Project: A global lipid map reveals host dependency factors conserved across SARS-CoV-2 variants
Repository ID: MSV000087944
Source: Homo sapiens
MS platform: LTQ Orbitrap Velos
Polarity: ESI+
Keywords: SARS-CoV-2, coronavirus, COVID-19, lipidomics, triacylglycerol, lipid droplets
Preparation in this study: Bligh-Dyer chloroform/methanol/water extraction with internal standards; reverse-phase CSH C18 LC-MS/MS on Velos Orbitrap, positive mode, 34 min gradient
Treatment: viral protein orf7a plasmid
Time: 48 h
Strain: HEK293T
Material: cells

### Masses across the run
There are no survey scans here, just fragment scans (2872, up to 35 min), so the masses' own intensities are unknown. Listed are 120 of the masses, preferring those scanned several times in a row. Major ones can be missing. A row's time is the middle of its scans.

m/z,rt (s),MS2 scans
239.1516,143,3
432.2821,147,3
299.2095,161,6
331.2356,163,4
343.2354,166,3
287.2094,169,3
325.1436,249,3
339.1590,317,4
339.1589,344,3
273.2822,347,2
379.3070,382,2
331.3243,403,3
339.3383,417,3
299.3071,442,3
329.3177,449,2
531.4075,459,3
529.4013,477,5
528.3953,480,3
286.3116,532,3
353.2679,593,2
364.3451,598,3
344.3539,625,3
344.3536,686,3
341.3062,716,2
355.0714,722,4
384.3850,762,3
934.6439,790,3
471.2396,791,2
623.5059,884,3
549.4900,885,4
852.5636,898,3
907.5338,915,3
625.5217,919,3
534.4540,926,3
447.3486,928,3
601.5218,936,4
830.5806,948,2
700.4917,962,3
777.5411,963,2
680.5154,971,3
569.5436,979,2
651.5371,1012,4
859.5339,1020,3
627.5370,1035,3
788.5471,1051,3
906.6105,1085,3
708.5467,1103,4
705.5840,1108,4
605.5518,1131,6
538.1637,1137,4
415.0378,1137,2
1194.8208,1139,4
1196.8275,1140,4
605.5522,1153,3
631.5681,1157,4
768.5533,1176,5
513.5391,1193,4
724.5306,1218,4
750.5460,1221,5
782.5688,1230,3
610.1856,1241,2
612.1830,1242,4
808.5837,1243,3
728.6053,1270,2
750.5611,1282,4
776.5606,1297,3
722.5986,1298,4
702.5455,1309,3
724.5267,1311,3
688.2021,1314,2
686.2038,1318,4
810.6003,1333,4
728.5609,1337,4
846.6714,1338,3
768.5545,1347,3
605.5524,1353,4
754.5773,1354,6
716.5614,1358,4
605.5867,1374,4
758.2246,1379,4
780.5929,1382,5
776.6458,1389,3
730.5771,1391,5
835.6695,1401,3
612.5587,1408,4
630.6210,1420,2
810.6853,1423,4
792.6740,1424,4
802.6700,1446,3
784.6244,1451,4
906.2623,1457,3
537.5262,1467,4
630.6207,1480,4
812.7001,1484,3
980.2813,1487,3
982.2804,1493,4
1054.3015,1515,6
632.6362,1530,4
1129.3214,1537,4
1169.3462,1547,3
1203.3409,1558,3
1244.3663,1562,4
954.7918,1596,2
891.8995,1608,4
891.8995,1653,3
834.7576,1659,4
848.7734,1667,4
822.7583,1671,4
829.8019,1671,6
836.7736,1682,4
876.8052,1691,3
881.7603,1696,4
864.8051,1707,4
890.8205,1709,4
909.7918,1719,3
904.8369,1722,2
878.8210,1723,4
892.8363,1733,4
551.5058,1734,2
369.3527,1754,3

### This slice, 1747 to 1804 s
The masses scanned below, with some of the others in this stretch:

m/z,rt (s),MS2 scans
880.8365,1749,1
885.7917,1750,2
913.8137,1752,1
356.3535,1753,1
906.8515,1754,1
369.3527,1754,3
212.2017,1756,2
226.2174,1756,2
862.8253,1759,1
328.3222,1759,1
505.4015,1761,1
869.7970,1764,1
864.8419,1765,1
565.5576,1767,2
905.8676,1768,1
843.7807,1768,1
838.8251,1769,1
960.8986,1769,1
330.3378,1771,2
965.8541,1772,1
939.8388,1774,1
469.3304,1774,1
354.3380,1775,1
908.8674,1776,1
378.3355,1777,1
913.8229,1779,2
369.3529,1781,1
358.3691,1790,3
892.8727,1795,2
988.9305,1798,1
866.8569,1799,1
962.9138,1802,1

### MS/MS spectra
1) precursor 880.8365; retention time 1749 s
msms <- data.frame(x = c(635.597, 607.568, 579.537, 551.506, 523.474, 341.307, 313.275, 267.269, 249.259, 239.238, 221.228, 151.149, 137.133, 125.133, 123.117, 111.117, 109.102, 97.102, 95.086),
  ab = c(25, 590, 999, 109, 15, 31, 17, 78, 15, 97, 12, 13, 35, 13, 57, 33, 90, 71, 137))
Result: triacylglycerol; TG 52:0; C55H106O6; [M+NH4]+.
Annotated peaks:
95.086 C7H11+
97.102 C7H13+
109.102 C8H13+
123.117 C9H15+
239.238 C16H31O+
267.269 C18H35O+
551.506 C35H67O4+
579.537 C37H71O4+
607.568 C39H75O4+

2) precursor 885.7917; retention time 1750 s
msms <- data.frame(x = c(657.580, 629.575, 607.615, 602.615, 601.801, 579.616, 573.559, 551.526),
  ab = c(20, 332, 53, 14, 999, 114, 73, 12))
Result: Comes out with scan 1, and together they fit one molecule, C55H106O6, as [M+NH4]+ there and [M+Na]+ here. So this ion is probably C55H106NaO6+.

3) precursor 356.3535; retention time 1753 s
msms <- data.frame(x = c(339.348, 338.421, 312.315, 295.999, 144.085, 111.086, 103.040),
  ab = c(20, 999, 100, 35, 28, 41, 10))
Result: Ion formula C22H46NO2+; adduct and structure open. Much of the strong signal is not assigned to this ion.

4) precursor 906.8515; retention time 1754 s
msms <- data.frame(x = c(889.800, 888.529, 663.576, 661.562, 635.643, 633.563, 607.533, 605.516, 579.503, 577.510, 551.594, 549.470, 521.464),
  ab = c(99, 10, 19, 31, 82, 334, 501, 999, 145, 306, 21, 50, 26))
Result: Ion formula C57H112NO6+; adduct and structure open.

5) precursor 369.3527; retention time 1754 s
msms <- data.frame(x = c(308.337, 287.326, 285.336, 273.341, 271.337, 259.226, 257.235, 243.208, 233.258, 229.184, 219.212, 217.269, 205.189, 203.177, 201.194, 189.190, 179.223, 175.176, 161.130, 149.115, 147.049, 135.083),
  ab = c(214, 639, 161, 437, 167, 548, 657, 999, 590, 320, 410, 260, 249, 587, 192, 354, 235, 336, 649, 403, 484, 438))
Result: Ion formula C27H45+; adduct and structure open. A better scan would help confirm this. Much of the strong signal is not assigned to this ion.

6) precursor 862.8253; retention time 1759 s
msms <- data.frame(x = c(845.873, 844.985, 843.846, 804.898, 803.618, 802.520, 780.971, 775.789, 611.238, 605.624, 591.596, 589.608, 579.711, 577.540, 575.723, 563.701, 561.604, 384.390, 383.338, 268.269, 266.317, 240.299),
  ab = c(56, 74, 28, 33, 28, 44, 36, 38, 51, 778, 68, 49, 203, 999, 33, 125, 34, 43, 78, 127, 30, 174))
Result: Best ion formula, uncertain: C55H108NO5+.

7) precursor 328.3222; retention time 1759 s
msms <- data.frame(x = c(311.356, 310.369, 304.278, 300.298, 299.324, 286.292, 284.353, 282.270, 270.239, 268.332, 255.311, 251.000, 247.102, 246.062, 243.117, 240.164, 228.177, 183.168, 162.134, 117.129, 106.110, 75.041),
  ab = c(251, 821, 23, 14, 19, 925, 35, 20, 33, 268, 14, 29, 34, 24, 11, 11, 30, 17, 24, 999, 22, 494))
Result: Ion formula C20H42NO2+; adduct and structure open. Much of the strong signal is not assigned to this ion.

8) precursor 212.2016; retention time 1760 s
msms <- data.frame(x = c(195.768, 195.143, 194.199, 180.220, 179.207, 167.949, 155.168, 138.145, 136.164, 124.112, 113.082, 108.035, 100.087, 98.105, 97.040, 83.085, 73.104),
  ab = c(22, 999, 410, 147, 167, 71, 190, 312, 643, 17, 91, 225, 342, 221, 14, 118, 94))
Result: Best ion formula, uncertain: C13H26NO+. Much of the strong signal is not assigned to this ion.

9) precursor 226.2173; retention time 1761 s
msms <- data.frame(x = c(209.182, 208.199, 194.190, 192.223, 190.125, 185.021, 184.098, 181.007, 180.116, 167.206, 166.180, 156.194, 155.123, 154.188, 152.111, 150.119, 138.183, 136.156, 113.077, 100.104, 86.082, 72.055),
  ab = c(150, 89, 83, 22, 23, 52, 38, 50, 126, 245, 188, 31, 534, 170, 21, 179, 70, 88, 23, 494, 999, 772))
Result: Best ion formula, uncertain: C14H28NO+. A better scan would help confirm this. Much of the strong signal is not assigned to this ion.

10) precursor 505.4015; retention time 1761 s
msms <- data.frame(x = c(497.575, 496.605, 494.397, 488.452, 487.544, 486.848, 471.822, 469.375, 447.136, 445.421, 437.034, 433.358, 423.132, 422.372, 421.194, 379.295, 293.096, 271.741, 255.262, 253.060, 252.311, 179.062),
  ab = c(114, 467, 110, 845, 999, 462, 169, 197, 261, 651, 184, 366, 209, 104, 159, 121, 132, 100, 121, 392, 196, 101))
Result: Best ion formula, uncertain: C30H53N2O4+. A better scan would help confirm this. Much of the strong signal is not assigned to this ion.

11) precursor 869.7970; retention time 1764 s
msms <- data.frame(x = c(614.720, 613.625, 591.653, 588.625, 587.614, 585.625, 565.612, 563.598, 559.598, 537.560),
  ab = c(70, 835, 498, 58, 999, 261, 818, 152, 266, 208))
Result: Best ion formula, uncertain: C55H106NaO5+. This ion alone may not settle the call.

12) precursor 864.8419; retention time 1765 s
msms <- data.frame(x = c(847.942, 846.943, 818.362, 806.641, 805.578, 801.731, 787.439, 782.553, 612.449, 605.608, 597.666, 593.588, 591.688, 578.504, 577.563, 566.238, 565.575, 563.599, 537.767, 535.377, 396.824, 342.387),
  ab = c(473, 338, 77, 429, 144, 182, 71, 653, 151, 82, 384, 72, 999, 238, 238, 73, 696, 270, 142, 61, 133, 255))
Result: Best ion formula, uncertain: C55H110NO5+. A better scan would help confirm this.

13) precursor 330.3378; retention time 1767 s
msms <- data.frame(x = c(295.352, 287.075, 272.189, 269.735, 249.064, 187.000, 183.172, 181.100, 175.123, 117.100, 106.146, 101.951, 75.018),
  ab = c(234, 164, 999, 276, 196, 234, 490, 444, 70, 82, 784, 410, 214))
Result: Best ion formula, uncertain: C20H44NO2+. Much of the strong signal is not assigned to this ion.

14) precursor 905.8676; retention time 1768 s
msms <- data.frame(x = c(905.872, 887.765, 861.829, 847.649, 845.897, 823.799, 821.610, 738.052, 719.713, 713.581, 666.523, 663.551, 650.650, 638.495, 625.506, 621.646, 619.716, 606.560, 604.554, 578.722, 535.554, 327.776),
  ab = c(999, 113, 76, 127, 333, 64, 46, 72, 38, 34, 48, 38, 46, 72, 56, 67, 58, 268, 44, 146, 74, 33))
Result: Best ion formula, uncertain: C57H113N2O5+. This ion alone may not settle the call.

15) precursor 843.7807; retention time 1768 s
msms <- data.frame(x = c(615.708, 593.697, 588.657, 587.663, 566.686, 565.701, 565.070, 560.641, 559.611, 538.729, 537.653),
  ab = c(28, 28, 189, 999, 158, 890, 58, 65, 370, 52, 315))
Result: Best ion formula, uncertain: C53H104NaO5+. This ion alone may not settle the call.

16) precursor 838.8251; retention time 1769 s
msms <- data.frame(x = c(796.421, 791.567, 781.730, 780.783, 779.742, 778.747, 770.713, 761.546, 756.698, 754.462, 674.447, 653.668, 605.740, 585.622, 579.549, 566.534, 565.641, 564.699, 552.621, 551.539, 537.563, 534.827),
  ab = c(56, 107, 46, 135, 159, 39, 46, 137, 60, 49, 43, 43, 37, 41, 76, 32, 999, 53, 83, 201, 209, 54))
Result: Best ion formula, uncertain: C53H108NO5+. A better scan would help confirm this.

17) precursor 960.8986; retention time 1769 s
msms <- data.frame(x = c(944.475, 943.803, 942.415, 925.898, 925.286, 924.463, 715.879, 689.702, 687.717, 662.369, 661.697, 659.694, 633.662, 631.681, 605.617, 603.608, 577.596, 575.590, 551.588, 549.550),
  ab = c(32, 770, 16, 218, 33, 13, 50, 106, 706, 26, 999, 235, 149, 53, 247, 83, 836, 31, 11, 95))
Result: Best ion formula, uncertain: C61H118NO6+.

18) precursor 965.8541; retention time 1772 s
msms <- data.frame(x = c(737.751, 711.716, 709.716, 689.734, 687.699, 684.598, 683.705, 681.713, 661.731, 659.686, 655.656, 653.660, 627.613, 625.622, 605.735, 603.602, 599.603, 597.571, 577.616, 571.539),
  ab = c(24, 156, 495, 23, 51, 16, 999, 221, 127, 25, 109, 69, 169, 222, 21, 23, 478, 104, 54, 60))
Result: Best ion formula, uncertain: C61H114NaO6+. A better scan would help confirm this.

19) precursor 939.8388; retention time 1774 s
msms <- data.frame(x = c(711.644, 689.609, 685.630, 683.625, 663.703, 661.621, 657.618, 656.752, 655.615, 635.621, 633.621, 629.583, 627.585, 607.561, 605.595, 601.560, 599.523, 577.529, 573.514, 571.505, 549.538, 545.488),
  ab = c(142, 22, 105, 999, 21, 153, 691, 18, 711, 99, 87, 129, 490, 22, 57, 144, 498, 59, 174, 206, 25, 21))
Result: Best ion formula, uncertain: C59H112NaO6+. A better scan would help confirm this.

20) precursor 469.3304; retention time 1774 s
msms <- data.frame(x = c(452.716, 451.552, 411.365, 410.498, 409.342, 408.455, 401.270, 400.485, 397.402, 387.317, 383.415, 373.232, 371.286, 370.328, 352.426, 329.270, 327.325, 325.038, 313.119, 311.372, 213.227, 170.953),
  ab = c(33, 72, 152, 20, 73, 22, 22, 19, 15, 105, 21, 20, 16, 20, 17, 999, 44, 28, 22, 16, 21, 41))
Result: Best ion formula, uncertain: C28H46NaO4+. A better scan would help confirm this. (p = 0.75).
Annotated peaks:
329.270 C19H37O4+ (loss of C9H9Na)

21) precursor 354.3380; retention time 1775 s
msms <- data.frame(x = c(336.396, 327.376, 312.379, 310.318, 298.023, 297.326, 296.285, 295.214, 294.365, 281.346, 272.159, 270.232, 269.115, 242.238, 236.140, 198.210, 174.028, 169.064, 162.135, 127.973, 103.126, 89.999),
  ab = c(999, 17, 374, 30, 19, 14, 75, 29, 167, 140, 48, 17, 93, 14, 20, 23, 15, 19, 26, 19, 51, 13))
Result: Best ion formula, uncertain: C22H44NO2+. A better scan would help confirm this. Much of the strong signal is not assigned to this ion.

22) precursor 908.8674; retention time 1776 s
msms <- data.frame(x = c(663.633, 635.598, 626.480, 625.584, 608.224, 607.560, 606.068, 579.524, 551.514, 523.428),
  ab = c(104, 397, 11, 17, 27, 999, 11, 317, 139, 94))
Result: Ion formula C57H114NO6+; adduct and structure open.

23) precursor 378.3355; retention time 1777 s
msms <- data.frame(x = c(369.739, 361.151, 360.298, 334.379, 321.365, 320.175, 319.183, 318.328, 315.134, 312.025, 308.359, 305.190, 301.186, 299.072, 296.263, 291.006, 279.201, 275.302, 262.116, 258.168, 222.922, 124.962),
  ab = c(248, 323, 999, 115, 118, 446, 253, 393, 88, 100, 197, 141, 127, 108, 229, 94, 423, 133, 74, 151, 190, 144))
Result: Ion formula C22H45NNaO2+; adduct and structure open. This ion alone may not settle the call. Much of the strong signal is not assigned to this ion.

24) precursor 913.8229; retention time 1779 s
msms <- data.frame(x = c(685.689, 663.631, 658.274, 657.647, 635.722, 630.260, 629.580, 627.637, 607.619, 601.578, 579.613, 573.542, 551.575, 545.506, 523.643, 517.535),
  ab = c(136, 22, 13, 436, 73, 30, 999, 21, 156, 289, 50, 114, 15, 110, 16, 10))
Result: Ion formula C57H110NaO6+; adduct and structure open. A better scan would help confirm this.

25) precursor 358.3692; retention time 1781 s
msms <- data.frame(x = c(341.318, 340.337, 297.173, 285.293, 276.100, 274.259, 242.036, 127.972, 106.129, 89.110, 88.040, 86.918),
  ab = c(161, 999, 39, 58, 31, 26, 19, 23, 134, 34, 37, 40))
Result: Best ion formula, uncertain: C22H48NO2+. A better scan would help confirm this.

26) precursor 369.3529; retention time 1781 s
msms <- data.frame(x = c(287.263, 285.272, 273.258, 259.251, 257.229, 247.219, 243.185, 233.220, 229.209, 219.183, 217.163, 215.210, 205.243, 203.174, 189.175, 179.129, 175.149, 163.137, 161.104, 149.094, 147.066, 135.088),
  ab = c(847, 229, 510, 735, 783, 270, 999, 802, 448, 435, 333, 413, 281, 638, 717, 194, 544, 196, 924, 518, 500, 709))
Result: Best ion formula, uncertain: C27H45+. Much of the strong signal is not assigned to this ion.

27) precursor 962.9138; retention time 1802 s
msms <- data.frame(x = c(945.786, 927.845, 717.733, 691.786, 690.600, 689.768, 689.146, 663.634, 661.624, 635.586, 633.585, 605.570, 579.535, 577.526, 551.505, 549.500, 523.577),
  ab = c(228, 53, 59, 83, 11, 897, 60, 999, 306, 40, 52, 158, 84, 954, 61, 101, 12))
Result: Level 3: TG 58:1 | C61H116O6 | [M+NH4]+.
Annotated peaks:
551.505 C35H67O4+
579.535 C37H71O4+
633.585 C41H77O4+
663.634 C43H83O4+

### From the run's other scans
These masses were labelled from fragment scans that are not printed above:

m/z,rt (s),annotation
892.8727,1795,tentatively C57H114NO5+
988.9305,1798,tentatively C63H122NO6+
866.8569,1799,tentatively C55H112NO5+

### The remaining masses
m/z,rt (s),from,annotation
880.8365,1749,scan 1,"TG 52:0, C55H106O6 [M+NH4]+"
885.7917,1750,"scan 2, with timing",probably [M+Na]+ of the molecule that gives 880.8365 (TG 52:0)
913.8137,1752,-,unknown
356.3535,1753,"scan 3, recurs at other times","probably C22H46NO2+ (the spectrum may be mixed) (perhaps background, or a peak's tail)"
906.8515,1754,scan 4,probably C57H112NO6+
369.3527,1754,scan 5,probably C27H45+ (the spectrum may be mixed)
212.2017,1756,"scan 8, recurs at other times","tentatively C13H26NO+ (the spectrum may be mixed) (perhaps background, or a peak's tail)"
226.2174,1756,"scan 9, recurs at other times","tentatively C14H28NO+ (the spectrum may be mixed) (perhaps background, or a peak's tail)"
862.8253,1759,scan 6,tentatively C55H108NO5+
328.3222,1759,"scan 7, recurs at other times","probably C20H42NO2+ (the spectrum may be mixed) (perhaps background, or a peak's tail)"
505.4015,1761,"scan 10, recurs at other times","tentatively C30H53N2O4+ (the spectrum may be mixed) (perhaps background, or a peak's tail)"
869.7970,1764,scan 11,tentatively C55H106NaO5+
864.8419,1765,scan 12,tentatively C55H110NO5+
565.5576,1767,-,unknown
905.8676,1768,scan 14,tentatively C57H113N2O5+
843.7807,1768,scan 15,tentatively C53H104NaO5+
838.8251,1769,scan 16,tentatively C53H108NO5+
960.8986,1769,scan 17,tentatively C61H118NO6+
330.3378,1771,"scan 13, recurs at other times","tentatively C20H44NO2+ (the spectrum may be mixed) (perhaps background, or a peak's tail)"
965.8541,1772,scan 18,tentatively C61H114NaO6+
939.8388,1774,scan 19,tentatively C59H112NaO6+
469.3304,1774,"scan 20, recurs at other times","tentatively C28H46NaO4+ (perhaps background, or a peak's tail)"
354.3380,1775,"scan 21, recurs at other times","tentatively C22H44NO2+ (the spectrum may be mixed) (perhaps background, or a peak's tail)"
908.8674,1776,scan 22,probably C57H114NO6+
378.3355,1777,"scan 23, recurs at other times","probably C22H45NNaO2+ (the spectrum may be mixed) (perhaps background, or a peak's tail)"
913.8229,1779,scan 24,probably C57H110NaO6+
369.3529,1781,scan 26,tentatively C27H45+ (the spectrum may be mixed)
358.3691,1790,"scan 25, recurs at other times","tentatively C22H48NO2+ (perhaps background, or a peak's tail)"
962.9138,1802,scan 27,"TG 58:1, C61H116O6 [M+NH4]+"

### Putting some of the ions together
- At 1749 s, 2 masses probably come from one molecule, TG 52:0 (C55H106O6): 880.8365 [M+NH4]+ and 885.7917 [M+Na]+.